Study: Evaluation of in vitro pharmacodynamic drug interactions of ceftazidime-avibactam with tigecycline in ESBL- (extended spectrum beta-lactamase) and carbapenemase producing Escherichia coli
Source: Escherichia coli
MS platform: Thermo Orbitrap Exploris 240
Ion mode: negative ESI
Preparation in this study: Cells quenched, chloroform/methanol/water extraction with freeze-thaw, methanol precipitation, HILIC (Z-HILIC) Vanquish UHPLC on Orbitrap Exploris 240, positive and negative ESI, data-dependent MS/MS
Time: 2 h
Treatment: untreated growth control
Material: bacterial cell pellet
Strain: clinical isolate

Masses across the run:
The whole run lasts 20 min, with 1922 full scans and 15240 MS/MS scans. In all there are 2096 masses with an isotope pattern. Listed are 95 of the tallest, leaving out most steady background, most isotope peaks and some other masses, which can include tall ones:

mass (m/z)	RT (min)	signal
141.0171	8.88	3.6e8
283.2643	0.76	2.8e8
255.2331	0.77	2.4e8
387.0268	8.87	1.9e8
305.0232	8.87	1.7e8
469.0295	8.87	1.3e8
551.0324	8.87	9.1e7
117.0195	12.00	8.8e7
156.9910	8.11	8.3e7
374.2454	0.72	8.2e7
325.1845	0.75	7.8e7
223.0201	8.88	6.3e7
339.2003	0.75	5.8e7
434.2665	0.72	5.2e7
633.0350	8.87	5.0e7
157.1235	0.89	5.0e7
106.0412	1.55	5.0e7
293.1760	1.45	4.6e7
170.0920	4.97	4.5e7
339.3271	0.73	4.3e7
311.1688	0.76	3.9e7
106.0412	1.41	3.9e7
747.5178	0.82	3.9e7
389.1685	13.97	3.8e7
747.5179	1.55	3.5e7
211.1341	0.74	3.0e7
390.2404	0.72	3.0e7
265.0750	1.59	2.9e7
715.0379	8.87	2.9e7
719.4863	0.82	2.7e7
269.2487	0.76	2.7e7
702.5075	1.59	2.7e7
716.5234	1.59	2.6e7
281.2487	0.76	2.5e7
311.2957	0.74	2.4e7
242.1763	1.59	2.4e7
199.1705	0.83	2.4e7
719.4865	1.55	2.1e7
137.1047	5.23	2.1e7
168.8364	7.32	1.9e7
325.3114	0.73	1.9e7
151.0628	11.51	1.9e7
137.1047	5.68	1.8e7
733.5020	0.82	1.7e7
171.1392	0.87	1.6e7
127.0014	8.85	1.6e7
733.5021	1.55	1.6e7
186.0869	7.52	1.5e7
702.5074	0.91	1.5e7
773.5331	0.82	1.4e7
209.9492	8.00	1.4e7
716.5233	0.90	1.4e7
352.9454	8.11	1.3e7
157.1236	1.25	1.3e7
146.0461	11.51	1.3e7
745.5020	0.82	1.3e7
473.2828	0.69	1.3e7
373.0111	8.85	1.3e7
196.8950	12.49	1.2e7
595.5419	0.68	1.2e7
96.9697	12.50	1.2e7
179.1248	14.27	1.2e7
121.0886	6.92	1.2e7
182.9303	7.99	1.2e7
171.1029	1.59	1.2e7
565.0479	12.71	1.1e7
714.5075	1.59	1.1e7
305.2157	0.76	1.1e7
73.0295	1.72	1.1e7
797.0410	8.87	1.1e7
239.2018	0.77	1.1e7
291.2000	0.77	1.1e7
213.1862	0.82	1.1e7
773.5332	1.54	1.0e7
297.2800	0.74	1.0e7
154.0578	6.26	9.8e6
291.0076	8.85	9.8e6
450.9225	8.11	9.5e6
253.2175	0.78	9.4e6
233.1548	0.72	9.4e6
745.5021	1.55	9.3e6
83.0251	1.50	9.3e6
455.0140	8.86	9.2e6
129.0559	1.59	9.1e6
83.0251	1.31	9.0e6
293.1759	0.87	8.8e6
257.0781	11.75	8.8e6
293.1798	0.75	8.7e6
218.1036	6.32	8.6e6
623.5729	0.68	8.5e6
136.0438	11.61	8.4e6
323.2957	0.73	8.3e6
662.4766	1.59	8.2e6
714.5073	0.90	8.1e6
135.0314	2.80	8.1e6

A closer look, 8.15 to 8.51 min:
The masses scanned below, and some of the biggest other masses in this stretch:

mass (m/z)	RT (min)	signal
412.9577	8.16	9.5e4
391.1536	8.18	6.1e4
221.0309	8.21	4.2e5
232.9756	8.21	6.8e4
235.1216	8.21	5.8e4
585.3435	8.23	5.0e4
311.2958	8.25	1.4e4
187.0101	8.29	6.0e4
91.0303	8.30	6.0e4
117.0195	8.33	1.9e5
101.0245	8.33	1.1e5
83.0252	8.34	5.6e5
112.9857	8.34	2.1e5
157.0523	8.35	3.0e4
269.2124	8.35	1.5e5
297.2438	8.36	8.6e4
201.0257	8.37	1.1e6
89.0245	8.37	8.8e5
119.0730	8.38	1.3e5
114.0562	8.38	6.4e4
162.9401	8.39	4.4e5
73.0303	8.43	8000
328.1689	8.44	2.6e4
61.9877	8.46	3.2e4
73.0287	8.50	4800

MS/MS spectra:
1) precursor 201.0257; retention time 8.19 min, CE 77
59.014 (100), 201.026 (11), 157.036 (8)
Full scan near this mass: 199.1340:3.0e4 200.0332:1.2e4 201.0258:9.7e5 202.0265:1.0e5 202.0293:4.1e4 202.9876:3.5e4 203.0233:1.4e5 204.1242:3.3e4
Formula candidates: C5H13O4S2-, score 0.08. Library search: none.

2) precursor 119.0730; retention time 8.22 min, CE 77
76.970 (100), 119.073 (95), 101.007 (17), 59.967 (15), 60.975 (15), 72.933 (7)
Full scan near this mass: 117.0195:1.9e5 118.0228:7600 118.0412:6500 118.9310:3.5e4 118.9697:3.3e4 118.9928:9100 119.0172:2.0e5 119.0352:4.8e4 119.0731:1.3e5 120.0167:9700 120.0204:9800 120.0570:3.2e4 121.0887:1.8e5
Likely inorganic or metal-containing ion. The spectrum may be mixed.

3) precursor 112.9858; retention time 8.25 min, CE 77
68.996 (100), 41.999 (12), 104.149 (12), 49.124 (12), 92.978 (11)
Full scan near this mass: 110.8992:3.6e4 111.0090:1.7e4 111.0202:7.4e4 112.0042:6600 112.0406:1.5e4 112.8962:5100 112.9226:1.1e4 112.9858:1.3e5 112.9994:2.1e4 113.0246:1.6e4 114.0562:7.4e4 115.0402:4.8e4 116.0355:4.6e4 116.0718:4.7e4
[M-H]- of C2HF3O2; best candidate, uncertain: Trifluoroacetic acid, O=C(O)C(F)(F)F. Likely class: Carboxylic acids and derivatives.
Peak formulas, by exact mass:
68.996 CF3- (CO2 lost)
Candidates for C2HF3O2 [M-H]-, with the chance of each:
Trifluoroacetic acid, O=C(O)C(F)(F)F: 54%
2,2-difluoro-2-hydroxyacetyl fluoride, O=C(F)C(O)(F)F: 11%
3,3,4-trifluorodioxetane, FC1OOC1(F)F: 5%
not listed: 30%

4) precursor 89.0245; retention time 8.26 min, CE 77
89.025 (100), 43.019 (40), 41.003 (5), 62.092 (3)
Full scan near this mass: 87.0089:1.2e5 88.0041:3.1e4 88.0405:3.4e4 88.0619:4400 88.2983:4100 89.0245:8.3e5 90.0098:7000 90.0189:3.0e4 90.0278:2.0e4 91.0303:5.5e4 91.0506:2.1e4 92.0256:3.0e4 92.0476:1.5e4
Composition C3H5O3-; not identified further.
Peak formulas, by exact mass:
41.003 C2HO- (CH4O2 lost)
43.019 C2H3O- (CH2O2 lost)
89.025 C3H5O3- (precursor)

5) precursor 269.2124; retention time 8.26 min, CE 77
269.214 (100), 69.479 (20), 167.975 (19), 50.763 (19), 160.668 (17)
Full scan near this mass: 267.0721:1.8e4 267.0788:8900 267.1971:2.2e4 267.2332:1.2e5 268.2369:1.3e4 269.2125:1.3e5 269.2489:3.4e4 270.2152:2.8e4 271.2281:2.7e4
Ion formula probably C16H29O3-. This scan alone may not settle the call.

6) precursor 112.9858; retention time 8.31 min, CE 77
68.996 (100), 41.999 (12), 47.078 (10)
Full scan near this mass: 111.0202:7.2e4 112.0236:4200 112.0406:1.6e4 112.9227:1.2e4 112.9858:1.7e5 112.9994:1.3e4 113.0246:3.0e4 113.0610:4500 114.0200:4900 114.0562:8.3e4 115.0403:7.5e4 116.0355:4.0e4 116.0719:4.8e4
[M-H]- of C2HF3O2; best candidate, uncertain: Trifluoroacetic acid, O=C(O)C(F)(F)F. Likely class: Carboxylic acids and derivatives.
Peak formulas, by exact mass:
68.996 CF3- (CO2 lost)
Candidates for C2HF3O2 [M-H]-, with the chance of each:
Trifluoroacetic acid, O=C(O)C(F)(F)F: 52%
not listed: 48%

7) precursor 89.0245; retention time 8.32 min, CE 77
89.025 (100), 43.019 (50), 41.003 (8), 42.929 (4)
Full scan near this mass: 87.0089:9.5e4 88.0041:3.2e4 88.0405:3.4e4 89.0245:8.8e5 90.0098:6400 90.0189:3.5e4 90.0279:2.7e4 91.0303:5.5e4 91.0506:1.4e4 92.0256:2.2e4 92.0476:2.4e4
Composition C3H5O3-; not identified further. Likely class: Hydroxy acids and derivatives.
Peak formulas, by exact mass:
41.003 C2HO- (CH4O2 lost)
43.019 C2H3O- (CH2O2 lost)
89.025 C3H5O3- (precursor)

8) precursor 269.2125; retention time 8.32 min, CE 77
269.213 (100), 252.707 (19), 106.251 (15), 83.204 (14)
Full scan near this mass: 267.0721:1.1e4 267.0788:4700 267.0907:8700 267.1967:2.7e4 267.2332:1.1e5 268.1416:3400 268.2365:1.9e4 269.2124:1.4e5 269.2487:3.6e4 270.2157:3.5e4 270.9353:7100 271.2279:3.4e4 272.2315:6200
Ion formula probably C16H29O3-. This scan alone may not settle the call.

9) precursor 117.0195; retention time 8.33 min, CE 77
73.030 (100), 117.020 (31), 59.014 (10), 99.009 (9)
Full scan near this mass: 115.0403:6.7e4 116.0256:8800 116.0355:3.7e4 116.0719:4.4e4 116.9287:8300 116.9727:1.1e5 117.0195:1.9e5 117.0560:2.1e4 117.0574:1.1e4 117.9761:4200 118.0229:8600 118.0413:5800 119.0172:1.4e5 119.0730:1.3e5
Composition C4H5O4-; not identified further.
Peak formulas, by exact mass:
59.014 C2H3O2- (C2H2O2 lost)
73.030 C3H5O2- (CO2 lost)
99.009 C4H3O3- (H2O lost)
117.020 C4H5O4- (precursor)

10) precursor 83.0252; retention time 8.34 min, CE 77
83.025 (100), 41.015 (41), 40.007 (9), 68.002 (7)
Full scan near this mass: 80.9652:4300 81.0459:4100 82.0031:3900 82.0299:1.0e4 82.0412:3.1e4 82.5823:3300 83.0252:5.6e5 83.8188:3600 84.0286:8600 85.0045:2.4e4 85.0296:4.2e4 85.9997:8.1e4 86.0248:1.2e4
Ion C3H3N2O-, likely [M-H]- of C3H4N2O; structure open.
Peak formulas, by exact mass:
68.002 C2N2O-•
83.025 C3H3N2O- (precursor)
Candidates for C3H4N2O [M-H]-, with the chance of each:
N-cyanoacetamide, CC(=O)NC#N: 43%
not listed: 57%

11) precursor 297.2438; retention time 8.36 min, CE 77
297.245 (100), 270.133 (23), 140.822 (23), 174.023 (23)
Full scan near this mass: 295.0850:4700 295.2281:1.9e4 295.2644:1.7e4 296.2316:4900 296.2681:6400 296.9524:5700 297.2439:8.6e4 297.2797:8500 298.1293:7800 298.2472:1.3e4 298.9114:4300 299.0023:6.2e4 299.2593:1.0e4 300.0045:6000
Ion formula probably C18H33O3-.

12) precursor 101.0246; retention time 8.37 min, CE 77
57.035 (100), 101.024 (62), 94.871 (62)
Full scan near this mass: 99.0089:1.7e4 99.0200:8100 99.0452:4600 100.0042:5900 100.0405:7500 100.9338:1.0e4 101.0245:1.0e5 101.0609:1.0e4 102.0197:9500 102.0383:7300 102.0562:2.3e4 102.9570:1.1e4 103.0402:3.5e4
Ion C4H5O3-, likely [M-H]- of C4H6O3; structure open.
Peak formulas, by exact mass:
57.035 C3H5O- (CO2 lost)
101.024 C4H5O3- (precursor)
Candidates for C4H6O3 [M-H]-, with the chance of each:
Acetoacetic acid, CC(=O)CC(=O)O: 16%
Succinic acid semialdehyde, O=CCCC(=O)O: 10%
2-hydroxy-2-butenoic acid, CC=C(O)C(=O)O: 9%
Methylmalonic acid semialdehyde, CC(C=O)C(=O)O: 8%
not listed: 57%

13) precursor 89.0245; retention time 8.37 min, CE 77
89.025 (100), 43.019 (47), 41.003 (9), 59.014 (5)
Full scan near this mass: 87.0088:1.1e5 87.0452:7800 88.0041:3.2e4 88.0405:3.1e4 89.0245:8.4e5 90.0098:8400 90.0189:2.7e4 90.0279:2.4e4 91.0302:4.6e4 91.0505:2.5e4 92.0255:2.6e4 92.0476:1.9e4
Composition C3H5O3-; not identified further.
Peak formulas, by exact mass:
41.003 C2HO- (CH4O2 lost)
43.019 C2H3O- (CH2O2 lost)
59.014 C2H3O2- (CH2O lost)
89.025 C3H5O3- (precursor)

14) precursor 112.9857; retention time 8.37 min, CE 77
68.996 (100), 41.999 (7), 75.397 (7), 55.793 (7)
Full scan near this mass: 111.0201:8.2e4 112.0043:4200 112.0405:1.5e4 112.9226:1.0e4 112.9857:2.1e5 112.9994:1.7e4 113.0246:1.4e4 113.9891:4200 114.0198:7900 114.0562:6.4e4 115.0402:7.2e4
[M-H]- of C2HF3O2; best candidate, uncertain: Trifluoroacetic acid, O=C(O)C(F)(F)F. Likely class: Carboxylic acids and derivatives.
Peak formulas, by exact mass:
68.996 CF3- (CO2 lost)
Candidates for C2HF3O2 [M-H]-, with the chance of each:
Trifluoroacetic acid, O=C(O)C(F)(F)F: 52%
not listed: 48%

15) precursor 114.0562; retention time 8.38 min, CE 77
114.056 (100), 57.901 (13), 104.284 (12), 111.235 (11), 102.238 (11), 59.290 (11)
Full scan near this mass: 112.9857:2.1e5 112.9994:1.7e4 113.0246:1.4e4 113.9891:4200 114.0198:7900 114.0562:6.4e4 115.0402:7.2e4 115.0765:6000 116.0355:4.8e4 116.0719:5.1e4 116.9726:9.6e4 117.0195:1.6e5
Composition C5H8NO2-; not identified further. This scan alone may not settle the call.

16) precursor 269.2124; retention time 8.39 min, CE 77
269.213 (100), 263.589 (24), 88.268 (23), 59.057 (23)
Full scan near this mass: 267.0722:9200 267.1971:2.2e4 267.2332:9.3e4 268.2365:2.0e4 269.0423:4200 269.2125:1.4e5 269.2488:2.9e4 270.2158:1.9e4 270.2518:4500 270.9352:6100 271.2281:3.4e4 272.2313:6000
Ion formula probably C16H29O3-. This scan alone may not settle the call.

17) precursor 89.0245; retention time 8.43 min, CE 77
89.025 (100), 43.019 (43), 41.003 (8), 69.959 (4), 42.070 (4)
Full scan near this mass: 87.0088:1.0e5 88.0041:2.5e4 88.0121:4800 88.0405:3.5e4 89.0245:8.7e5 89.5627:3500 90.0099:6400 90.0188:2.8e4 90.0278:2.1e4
Composition C3H5O3-; not identified further.
Peak formulas, by exact mass:
41.003 C2HO- (CH4O2 lost)
43.019 C2H3O- (CH2O2 lost)
89.025 C3H5O3- (precursor)

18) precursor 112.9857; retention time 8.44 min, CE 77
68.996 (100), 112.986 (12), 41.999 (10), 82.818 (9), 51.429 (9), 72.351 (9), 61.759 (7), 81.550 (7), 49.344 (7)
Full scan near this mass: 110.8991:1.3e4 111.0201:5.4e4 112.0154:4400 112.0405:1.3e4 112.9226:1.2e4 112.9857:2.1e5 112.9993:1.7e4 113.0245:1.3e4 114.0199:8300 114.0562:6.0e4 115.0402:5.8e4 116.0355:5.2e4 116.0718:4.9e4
[M-H]- of C2HF3O2; best candidate, uncertain: Trifluoroacetic acid, O=C(O)C(F)(F)F. Likely class: Carboxylic acids and derivatives.
Peak formulas, by exact mass:
68.996 CF3- (CO2 lost)
112.986 C2F3O2- (precursor)
Candidates for C2HF3O2 [M-H]-, with the chance of each:
Trifluoroacetic acid, O=C(O)C(F)(F)F: 52%
not listed: 48%

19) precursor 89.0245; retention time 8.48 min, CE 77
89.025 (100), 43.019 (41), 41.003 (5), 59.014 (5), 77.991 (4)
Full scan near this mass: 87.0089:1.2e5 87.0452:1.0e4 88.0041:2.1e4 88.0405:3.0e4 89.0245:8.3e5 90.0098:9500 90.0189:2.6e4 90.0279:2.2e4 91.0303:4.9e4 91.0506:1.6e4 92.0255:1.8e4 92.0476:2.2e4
Composition C3H5O3-; not identified further.
Peak formulas, by exact mass:
41.003 C2HO- (CH4O2 lost)
43.019 C2H3O- (CH2O2 lost)
59.014 C2H3O2- (CH2O lost)
89.025 C3H5O3- (precursor)

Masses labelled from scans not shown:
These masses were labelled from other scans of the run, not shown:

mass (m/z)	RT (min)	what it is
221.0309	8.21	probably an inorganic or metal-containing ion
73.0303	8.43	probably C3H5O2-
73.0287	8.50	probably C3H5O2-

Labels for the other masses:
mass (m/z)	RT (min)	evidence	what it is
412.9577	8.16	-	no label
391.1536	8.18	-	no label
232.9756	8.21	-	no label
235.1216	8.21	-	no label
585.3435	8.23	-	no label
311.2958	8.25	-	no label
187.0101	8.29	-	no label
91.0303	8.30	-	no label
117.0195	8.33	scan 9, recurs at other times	C4H5O4- (perhaps background, or a peak's tail)
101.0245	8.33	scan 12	probably C4H6O3 [M-H]-
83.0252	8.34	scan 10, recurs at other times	probably C3H4N2O [M-H]- (perhaps background, or a peak's tail)
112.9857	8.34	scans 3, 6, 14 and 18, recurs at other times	tentatively Trifluoroacetic acid, C2HF3O2 [M-H]-, usually a lab contaminant (perhaps background, or a peak's tail)
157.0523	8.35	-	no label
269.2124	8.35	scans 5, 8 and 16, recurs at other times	tentatively C16H29O3- (perhaps background, or a peak's tail)
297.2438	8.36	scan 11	tentatively C18H33O3-
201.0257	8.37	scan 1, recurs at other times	no label (perhaps background, or a peak's tail)
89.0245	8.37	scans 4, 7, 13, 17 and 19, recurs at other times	C3H5O3- (perhaps background, or a peak's tail)
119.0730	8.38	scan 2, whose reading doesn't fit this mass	no label
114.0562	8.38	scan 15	probably C5H8NO2-
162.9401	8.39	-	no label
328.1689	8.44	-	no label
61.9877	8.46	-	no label